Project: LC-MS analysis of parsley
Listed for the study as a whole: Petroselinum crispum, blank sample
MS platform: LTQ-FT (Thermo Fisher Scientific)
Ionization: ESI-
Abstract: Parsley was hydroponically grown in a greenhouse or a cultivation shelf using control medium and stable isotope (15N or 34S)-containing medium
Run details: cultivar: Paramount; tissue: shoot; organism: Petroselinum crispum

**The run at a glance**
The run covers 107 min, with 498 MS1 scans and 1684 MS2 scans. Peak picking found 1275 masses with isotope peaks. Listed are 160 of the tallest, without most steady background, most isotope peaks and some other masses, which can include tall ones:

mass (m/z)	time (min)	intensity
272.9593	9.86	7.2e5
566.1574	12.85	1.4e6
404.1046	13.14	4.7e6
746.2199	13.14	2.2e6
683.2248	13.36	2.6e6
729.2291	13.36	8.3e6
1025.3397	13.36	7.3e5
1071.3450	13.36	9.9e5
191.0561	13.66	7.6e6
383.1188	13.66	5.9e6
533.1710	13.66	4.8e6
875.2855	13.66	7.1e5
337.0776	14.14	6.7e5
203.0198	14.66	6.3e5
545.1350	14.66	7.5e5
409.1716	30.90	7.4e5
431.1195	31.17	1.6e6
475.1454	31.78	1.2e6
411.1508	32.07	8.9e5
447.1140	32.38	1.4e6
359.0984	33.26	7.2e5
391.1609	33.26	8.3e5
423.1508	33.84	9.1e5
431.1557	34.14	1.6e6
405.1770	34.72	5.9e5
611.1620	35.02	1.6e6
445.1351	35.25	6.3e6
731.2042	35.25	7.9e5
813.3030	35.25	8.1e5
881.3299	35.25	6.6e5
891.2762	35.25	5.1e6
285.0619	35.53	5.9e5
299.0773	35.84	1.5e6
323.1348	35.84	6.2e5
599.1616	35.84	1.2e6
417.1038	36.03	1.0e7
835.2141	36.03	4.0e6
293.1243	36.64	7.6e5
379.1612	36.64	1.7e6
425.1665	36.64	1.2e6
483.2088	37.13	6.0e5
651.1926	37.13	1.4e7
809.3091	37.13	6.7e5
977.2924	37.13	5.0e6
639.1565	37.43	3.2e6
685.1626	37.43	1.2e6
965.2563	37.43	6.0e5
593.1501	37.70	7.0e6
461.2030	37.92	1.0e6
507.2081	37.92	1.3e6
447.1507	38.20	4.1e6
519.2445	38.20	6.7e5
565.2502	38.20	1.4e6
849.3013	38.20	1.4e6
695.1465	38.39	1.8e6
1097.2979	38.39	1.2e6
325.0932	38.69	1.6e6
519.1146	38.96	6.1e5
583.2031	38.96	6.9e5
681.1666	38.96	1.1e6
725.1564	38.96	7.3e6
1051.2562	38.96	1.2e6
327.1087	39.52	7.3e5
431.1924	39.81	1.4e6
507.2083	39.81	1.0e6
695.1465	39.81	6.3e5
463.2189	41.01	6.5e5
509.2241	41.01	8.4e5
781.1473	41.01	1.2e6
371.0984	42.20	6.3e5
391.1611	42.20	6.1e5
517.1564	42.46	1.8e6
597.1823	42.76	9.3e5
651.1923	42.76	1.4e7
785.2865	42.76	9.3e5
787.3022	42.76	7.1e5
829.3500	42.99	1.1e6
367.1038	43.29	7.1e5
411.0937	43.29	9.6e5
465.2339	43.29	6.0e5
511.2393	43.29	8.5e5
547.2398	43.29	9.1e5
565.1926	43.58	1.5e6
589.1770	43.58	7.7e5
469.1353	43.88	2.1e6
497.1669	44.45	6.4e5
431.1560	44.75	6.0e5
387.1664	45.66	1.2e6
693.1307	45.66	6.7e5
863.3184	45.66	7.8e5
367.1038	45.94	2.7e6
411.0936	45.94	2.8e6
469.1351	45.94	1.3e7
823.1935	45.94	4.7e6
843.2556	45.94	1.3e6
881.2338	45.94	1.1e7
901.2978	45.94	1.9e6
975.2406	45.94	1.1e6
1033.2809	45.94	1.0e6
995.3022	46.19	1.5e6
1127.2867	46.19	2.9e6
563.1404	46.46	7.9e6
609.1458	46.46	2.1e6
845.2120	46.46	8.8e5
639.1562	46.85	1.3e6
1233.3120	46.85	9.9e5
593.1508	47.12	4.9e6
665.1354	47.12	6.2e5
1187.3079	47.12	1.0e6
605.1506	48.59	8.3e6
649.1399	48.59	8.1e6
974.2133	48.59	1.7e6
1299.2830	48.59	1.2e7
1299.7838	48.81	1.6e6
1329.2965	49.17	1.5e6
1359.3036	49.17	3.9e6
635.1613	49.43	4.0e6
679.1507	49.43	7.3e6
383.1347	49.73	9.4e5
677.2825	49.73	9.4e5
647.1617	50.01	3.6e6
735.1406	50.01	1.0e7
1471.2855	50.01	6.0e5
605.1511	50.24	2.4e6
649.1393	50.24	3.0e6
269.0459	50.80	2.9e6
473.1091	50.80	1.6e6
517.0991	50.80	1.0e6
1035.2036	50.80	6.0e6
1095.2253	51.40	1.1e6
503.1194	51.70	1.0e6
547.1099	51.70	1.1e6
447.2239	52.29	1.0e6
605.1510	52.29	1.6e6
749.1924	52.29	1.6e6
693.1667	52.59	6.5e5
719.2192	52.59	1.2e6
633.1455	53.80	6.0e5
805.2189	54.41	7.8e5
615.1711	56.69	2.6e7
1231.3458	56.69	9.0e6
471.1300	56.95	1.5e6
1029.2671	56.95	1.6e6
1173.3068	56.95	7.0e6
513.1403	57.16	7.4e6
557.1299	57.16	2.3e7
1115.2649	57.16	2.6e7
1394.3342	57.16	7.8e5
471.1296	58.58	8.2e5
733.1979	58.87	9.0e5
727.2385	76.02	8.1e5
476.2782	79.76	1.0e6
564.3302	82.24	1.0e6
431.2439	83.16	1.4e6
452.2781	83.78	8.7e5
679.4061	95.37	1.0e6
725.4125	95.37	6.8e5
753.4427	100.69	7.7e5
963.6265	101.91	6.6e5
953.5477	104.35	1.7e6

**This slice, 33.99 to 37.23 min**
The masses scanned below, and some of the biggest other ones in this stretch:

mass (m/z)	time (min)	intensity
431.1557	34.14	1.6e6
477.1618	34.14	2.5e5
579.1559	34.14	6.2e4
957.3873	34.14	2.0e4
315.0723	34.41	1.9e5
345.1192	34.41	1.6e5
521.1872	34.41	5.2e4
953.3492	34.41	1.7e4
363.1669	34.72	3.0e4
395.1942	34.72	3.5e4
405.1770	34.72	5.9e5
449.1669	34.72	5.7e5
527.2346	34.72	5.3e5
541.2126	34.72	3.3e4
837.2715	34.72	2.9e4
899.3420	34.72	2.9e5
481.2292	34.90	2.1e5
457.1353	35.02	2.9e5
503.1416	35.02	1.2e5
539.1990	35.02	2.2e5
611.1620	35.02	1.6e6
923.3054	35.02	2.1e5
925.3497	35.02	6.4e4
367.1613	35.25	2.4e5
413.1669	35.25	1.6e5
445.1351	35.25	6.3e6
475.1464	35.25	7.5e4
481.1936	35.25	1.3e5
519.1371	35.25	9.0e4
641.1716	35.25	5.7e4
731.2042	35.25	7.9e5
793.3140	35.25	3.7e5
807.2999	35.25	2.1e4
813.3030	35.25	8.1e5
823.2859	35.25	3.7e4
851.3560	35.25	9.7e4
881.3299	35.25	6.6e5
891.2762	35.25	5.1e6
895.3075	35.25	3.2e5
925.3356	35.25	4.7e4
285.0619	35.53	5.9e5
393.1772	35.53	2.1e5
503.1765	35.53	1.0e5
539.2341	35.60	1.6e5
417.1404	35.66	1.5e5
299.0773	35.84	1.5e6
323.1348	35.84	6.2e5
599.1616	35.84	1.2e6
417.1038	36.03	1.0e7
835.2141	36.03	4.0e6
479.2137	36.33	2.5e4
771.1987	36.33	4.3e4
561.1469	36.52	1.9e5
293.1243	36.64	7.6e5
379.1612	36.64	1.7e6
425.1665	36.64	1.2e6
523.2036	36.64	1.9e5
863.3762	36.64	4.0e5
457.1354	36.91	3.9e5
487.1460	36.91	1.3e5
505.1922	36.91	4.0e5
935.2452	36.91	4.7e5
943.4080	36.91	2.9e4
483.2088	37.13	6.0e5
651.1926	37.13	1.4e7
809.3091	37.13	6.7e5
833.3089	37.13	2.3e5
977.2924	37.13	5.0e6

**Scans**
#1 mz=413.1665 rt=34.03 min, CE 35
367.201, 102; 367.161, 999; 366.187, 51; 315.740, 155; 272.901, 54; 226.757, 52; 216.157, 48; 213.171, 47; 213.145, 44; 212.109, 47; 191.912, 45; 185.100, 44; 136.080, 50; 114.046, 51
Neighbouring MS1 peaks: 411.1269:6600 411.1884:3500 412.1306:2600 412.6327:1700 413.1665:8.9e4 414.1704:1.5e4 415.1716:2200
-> Losses from the precursor: CH2O2 to 367.161. Tentative composition C16H29O12-. (p = 0.78)

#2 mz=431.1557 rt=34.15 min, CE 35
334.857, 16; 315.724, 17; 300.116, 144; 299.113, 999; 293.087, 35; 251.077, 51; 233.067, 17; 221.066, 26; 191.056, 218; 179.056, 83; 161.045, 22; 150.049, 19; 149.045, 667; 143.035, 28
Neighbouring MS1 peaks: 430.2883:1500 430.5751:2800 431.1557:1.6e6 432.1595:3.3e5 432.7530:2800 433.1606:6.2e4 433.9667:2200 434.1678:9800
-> C19H27O11-; most likely C19H28O11 as [M-H]-. No structure assigned. (p = 0.99)

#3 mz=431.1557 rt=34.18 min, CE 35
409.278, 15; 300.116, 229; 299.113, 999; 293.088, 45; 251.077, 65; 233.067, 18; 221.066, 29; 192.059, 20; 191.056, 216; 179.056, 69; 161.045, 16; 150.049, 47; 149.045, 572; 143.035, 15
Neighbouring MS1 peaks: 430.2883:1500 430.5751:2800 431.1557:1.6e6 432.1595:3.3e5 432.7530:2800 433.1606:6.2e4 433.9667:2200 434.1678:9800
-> Assigned ions: 299.113 C14H19O7-, 191.056 C7H11O6-, 149.045 C5H9O5-. C19H27O11-; most likely C19H28O11 as [M-H]-. No structure assigned. (p = 0.99)

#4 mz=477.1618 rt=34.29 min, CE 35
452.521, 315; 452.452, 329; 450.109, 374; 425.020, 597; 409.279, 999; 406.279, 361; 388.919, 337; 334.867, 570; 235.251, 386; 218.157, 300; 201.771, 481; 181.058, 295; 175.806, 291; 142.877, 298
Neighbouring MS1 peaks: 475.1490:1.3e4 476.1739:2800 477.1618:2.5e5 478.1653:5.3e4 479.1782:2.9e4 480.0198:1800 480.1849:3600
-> Comes out with scan 2, and the two masses fit one molecule, C19H28O11, as [M-H]- there and [M+HCOO]- here. That would make the ion C20H29O13-.

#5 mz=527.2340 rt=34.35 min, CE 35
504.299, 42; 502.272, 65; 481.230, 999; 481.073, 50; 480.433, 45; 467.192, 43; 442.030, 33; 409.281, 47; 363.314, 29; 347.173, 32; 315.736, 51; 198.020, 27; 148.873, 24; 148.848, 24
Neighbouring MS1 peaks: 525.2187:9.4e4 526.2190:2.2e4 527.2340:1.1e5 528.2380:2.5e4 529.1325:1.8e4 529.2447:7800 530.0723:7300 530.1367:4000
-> Losses from the precursor: CH2O2 to 481.230. Tentative composition C22H39O14-. (p = 0.87)

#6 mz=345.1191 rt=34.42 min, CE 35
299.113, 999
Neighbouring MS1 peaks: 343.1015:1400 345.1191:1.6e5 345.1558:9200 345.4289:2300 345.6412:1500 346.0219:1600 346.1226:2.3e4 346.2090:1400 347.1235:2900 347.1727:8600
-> Losses from the precursor: CH2O2 to 299.113. Ion formula C15H21O9-; adduct and structure open. This scan alone may not settle the call. (p = 0.93)

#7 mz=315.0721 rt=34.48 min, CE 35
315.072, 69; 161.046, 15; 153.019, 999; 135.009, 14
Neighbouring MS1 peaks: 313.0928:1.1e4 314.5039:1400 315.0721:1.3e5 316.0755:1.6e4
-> Losses from the precursor: C6H10O5 to 153.019. C13H15O9-; most likely C13H16O9 as [M-H]-. No structure assigned. (p = 0.84).
Candidates for C13H16O9 [M-H]-, with the chance of each:
  0.09 2,3-dihydroxybenzoic acid 3-O-glucoside, O=C(O)c1cccc(OC2OC(CO)C(O)C(O)C2O)c1O
  0.05 Gentisoyl glucoside, O=C(OC1OC(CO)C(O)C(O)C1O)c1cc(O)ccc1O
  0.03 Protocatechuic acid 4-O-beta-glucoside, O=C(O)c1ccc(OC2OC(CO)C(O)C(O)C2O)c(O)c1
  0.83 none of these

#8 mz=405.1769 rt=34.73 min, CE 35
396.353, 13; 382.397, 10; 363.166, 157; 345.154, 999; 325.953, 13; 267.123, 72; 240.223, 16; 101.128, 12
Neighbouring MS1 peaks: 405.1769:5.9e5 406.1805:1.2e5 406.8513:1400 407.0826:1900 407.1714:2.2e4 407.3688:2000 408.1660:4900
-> Fragments: 363.166 C16H27O9-, 345.154 C16H25O8-, 267.123 C14H19O5-. Ion formula C18H29O10-; adduct and structure open. (p = 0.98)

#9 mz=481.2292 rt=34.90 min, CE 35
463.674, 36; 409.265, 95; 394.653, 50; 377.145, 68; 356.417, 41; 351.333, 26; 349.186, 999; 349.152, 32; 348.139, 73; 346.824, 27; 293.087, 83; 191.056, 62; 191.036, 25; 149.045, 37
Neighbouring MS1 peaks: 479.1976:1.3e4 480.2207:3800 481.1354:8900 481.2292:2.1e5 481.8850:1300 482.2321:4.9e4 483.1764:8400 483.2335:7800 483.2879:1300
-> Ion formula C21H37O12-; adduct and structure open. (p = 0.98)

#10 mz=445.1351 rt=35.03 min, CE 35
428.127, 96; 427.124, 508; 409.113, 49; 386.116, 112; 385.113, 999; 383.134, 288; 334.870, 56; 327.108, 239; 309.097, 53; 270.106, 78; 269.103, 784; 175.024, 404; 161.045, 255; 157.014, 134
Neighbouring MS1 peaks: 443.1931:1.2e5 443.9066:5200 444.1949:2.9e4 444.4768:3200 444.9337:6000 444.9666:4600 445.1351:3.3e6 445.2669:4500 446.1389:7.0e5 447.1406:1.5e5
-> Ion formula C19H25O12-; adduct and structure open. (p = 1.00) Class: Organooxygen compounds.

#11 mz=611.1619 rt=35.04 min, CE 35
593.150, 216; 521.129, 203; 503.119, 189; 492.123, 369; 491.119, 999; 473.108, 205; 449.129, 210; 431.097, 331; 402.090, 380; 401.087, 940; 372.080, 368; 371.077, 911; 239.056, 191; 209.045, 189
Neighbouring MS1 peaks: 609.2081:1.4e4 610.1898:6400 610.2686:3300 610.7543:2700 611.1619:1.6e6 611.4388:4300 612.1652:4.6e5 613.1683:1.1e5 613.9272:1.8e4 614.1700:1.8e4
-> Assigned product ions: 491.119 C23H23O12-, 431.097 C21H19O10-, 401.087 C20H17O9-, 371.077 C19H15O8-. C27H31O16-; most likely C27H32O16 as [M-H]-. No structure assigned. (p = 1.00)

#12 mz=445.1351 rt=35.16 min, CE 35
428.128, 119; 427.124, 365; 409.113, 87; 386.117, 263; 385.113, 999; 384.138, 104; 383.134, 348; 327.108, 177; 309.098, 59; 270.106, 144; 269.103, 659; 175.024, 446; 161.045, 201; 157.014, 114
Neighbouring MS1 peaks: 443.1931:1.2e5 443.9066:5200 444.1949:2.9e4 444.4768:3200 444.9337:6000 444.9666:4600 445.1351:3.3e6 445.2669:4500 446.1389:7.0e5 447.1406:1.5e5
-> Fragment formulas: 427.124 C19H23O11-, 385.113 C17H21O10-, 383.134 C18H23O9-, 269.103 C13H17O6-, 175.024 C6H7O6-, 161.045 C6H9O5-. Ion formula C19H25O12-; adduct and structure open. (p = 1.00) Class: Organooxygen compounds.

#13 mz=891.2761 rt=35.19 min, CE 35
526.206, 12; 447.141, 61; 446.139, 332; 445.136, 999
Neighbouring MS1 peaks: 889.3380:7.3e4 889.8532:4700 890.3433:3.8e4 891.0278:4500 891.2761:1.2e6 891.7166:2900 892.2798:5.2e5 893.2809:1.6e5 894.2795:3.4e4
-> Tentative composition C38H51O24-. This scan alone may not settle the call. (p = 0.74)

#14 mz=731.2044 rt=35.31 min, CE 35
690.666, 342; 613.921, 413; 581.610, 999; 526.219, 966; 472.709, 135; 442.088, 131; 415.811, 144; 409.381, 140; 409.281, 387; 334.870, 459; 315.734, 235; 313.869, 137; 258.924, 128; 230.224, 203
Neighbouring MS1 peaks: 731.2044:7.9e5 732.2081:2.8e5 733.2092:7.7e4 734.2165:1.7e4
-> Tentative composition C31H39O20-. Some main peaks are unassigned, so the spectrum may be mixed.

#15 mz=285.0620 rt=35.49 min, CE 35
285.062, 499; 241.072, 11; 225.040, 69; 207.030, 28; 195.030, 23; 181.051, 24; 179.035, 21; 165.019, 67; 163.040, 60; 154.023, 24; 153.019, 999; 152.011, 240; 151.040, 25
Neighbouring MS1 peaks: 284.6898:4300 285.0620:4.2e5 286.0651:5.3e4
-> Fragment formulas: 225.040 C10H9O6-, 153.019 C7H5O4-. C12H13O8-; most likely C12H14O8 as [M-H]-. No structure assigned. (p = 0.99).
Candidates for C12H14O8 [M-H]-, with the chance of each:
  0.13 O=C(O)c1cc(OC2OCC(O)C(O)C2O)ccc1O
  0.87 none of these

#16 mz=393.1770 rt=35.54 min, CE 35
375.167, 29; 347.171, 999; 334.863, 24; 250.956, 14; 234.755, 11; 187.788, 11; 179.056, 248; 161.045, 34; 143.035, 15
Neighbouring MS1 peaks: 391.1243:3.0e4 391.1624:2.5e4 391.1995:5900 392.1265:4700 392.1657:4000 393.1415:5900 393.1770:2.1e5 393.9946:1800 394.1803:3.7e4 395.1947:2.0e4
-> Ion formula C17H29O10-; adduct and structure open. (p = 1.00)

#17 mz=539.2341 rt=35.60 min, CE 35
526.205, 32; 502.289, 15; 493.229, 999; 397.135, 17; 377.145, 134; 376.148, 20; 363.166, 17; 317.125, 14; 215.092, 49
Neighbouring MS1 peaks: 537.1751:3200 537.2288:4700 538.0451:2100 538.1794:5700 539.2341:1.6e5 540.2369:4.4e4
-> Tentative composition C23H39O14-. (p = 0.59)

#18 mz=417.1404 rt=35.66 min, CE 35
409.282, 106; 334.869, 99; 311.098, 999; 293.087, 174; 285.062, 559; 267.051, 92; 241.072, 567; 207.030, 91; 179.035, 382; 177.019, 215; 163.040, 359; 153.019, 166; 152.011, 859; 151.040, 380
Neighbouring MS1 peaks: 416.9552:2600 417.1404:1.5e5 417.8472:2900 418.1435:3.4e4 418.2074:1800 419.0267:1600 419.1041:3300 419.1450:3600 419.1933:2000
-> Tentative composition C18H25O11-. (p = 0.57)

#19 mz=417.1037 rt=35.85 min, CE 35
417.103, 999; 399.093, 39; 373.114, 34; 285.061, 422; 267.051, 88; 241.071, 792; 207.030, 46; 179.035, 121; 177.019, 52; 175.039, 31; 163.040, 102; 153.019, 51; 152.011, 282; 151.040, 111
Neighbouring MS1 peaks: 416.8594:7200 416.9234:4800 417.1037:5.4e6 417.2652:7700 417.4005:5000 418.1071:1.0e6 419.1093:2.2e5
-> C17H21O12-; most likely C17H22O12 as [M-H]-. No structure assigned. (p = 1.00) Class: Organooxygen compounds.

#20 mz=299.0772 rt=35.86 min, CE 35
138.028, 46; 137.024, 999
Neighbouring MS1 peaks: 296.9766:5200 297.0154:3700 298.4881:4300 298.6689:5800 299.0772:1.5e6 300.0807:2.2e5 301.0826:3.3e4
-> Losses from the precursor: C6H10O5 to 137.024. C13H15O8-; most likely C13H16O8 as [M-H]-. No structure assigned. (p = 0.99)

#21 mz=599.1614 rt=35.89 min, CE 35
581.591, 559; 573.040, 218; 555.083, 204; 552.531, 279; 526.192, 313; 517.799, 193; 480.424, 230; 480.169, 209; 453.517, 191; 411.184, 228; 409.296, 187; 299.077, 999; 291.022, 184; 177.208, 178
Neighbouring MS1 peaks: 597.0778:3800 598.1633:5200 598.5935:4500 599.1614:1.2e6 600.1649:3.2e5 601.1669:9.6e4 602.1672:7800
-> Appears at about the same time as scan 20, and together they fit one molecule, C13H16O8, as [M-H]- there and [2M-H]- here. The ion is then C26H31O16-.

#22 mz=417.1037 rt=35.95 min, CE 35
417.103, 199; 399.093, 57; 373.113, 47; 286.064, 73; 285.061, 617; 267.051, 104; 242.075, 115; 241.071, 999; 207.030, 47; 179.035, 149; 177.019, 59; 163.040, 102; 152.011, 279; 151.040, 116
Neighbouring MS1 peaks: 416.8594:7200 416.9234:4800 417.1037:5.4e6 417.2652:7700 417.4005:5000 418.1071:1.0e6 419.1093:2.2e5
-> Fragment formulas: 285.061 C12H13O8-, 241.071 C11H13O6-, 179.035 C9H7O4-, 151.040 C8H7O3-. C17H21O12-; most likely C17H22O12 as [M-H]-. No structure assigned. (p = 1.00) Class: Organooxygen compounds.

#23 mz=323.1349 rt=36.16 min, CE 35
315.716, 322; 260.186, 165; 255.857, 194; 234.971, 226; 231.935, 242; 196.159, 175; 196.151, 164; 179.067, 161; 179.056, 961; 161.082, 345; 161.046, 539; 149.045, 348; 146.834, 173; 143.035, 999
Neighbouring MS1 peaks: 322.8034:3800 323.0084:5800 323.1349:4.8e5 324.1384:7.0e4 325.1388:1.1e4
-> Losses from the precursor: C6H10O5 to 161.082. Peaks explained: 179.056 C6H11O6-, 143.035 C6H7O4-. Tentative composition C13H23O9-. (p = 0.71)

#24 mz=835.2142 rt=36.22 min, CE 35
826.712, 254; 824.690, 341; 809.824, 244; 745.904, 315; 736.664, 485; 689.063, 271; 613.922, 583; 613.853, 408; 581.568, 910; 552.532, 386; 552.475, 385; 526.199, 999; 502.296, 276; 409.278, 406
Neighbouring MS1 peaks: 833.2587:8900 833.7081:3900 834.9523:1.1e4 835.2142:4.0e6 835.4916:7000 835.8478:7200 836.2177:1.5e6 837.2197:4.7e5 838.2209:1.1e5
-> This mass peaks at the same time as that of scan 19, and the two masses fit one molecule, C17H22O12, as [M-H]- there and [2M-H]- here. So this ion is probably C34H43O24-.

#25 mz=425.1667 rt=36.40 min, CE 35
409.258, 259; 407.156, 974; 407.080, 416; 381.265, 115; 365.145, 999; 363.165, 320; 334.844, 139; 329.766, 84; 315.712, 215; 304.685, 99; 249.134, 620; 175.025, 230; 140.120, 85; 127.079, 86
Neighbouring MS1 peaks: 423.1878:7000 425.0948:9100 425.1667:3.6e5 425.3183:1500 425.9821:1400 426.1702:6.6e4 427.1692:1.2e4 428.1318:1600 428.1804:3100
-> Losses from the precursor: H2O to 407.156, C2H4O2 to 365.145, C6H8O6 to 249.134. Tentative composition C17H29O12-. (p = 0.54)

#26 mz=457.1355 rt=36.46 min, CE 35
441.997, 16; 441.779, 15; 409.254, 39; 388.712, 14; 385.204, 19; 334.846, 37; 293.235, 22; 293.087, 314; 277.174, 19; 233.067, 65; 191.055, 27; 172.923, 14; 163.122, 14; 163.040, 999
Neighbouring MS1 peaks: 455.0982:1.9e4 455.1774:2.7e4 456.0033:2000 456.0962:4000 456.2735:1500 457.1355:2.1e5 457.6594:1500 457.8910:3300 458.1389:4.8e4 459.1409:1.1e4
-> Candidate ion formulas, none certain: C20H25O12- 0.84; C21H21N4O8- 0.15. Top candidate: [M-H]- of C20H26O12.

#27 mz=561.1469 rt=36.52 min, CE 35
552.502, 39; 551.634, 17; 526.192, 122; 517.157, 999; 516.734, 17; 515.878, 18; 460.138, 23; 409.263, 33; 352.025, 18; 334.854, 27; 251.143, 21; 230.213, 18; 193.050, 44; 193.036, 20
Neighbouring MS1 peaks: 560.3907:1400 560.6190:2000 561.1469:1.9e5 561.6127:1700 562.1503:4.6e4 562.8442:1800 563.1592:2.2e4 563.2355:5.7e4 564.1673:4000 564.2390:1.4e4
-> Losses from the precursor: CO2 to 517.157. Fragment formulas: 517.157 C22H29O14-, 193.050 C10H9O4-. Tentative composition C23H29O16-. (p = 0.54)

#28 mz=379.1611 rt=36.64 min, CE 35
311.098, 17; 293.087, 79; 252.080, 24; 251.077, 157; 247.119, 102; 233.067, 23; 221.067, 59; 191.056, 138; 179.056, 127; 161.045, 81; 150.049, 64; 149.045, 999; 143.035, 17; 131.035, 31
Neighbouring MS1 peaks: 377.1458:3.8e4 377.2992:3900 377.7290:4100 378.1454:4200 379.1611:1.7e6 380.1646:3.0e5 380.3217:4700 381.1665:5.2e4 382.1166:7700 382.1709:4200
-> Fragment formulas: 251.077 C9H15O8-, 247.119 C11H19O6-, 191.056 C7H11O6-, 179.056 C6H11O6-, 161.045 C6H9O5-, 149.045 C5H9O5-. C16H27O10-; most likely C16H28O10 as [M-H]-. No structure assigned. (p = 0.98) Class: Fatty Acyls.

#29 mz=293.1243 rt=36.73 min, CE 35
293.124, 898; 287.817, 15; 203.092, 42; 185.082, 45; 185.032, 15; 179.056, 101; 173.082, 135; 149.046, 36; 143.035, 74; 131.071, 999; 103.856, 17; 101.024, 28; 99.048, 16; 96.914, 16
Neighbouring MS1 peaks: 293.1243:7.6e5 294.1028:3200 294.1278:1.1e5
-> Fragment formulas: 179.056 C6H11O6-, 173.082 C8H13O4-, 131.071 C6H11O3-. Ion formula C12H21O8-; adduct and structure open. (p = 1.00)

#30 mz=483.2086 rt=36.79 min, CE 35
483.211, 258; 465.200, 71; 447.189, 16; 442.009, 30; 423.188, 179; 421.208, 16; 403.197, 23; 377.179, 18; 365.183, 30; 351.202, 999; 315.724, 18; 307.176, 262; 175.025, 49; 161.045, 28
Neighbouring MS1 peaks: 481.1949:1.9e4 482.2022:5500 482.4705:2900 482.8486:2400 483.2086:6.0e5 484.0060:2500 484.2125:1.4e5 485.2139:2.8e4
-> Fragment formulas: 465.200 C20H33O12-, 423.188 C18H31O11-, 351.202 C16H31O8-, 307.176 C14H27O7-, 175.025 C6H7O6-. Ion formula C20H35O13-; adduct and structure open. (p = 0.95)

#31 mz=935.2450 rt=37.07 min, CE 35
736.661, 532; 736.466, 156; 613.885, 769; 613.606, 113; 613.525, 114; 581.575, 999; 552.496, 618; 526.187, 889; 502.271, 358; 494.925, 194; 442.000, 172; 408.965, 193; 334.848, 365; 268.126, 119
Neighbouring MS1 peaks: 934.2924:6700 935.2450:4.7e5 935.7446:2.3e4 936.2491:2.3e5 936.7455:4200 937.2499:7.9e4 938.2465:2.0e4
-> Tentative composition C42H47O24-. Some main peaks are unassigned, so the spectrum may be mixed.

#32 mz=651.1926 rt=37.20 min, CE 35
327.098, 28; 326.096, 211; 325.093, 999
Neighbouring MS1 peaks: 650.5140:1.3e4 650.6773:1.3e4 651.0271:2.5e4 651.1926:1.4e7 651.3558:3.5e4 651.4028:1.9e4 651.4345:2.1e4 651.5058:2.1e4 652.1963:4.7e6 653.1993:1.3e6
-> Ion formula C30H35O16-; adduct and structure open. (p = 0.96)

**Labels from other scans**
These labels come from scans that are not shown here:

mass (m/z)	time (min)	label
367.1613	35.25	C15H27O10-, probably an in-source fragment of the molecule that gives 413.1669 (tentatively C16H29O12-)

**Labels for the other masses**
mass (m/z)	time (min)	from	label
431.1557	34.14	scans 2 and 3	probably C19H28O11 [M-H]-
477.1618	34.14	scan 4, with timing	probably [M+HCOO]- of the molecule that gives 431.1557 (C19H28O11)
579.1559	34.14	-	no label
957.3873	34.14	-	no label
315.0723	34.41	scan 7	probably C13H16O9 [M-H]-
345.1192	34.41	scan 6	probably C15H21O9-
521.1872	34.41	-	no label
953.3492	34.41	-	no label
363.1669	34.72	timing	probably an in-source fragment of the molecule that gives 405.1770 (C18H29O10-)
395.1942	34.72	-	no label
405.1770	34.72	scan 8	C18H29O10-
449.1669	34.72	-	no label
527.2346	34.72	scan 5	tentatively C22H39O14-
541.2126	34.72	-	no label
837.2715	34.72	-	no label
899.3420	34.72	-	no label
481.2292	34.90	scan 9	C21H37O12-
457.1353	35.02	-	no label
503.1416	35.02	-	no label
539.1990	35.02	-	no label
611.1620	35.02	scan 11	probably C27H32O16 [M-H]-
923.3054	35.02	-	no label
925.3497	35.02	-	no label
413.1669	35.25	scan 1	tentatively C16H29O12-
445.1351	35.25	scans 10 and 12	C19H25O12-
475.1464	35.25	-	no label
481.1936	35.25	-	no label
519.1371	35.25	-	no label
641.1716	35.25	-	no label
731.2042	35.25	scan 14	tentatively C31H39O20- (the spectrum may be mixed)
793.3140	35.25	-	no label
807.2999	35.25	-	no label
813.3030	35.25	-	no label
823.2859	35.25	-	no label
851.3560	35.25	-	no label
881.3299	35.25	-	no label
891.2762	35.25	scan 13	tentatively C38H51O24-
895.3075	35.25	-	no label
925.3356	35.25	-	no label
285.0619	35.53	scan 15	probably C12H14O8 [M-H]-
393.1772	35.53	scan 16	C17H29O10-
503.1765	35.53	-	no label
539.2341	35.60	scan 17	tentatively C23H39O14-
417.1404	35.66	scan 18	tentatively C18H25O11-
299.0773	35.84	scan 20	probably C13H16O8 [M-H]-
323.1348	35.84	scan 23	tentatively C13H23O9-
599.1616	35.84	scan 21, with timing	probably [2M-H]- of the molecule that gives 299.0773 (C13H16O8)
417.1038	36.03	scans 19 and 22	probably C17H22O12 [M-H]-
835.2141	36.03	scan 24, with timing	probably [2M-H]- of the molecule that gives 417.1038 (C17H22O12)
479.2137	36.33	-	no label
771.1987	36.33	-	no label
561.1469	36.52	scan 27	tentatively C23H29O16-
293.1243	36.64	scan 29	C12H21O8-
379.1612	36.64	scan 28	probably C16H28O10 [M-H]-
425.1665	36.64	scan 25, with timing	probably [M+HCOO]- of the molecule that gives 379.1612 (C16H28O10)
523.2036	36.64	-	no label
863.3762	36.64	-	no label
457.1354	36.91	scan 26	no label
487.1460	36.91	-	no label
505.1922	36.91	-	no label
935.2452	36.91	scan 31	tentatively C42H47O24- (the spectrum may be mixed)
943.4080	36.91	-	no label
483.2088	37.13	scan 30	C20H35O13-
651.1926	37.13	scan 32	C30H35O16-
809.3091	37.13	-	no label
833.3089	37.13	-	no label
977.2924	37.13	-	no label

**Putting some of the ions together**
- At 34.14 min, 2 masses probably come from one molecule, C19H28O11: 431.1557 [M-H]- and 477.1618 [M+HCOO]-.
- At 35.84 min, 2 masses probably come from one molecule, C13H16O8: 299.0773 [M-H]- and 599.1616 [2M-H]-.
- At 36.03 min, 2 masses probably come from one molecule, C17H22O12: 417.1038 [M-H]- and 835.2141 [2M-H]-.
- At 36.64 min, 2 masses probably come from one molecule, C16H28O10: 379.1612 [M-H]- and 425.1665 [M+HCOO]-.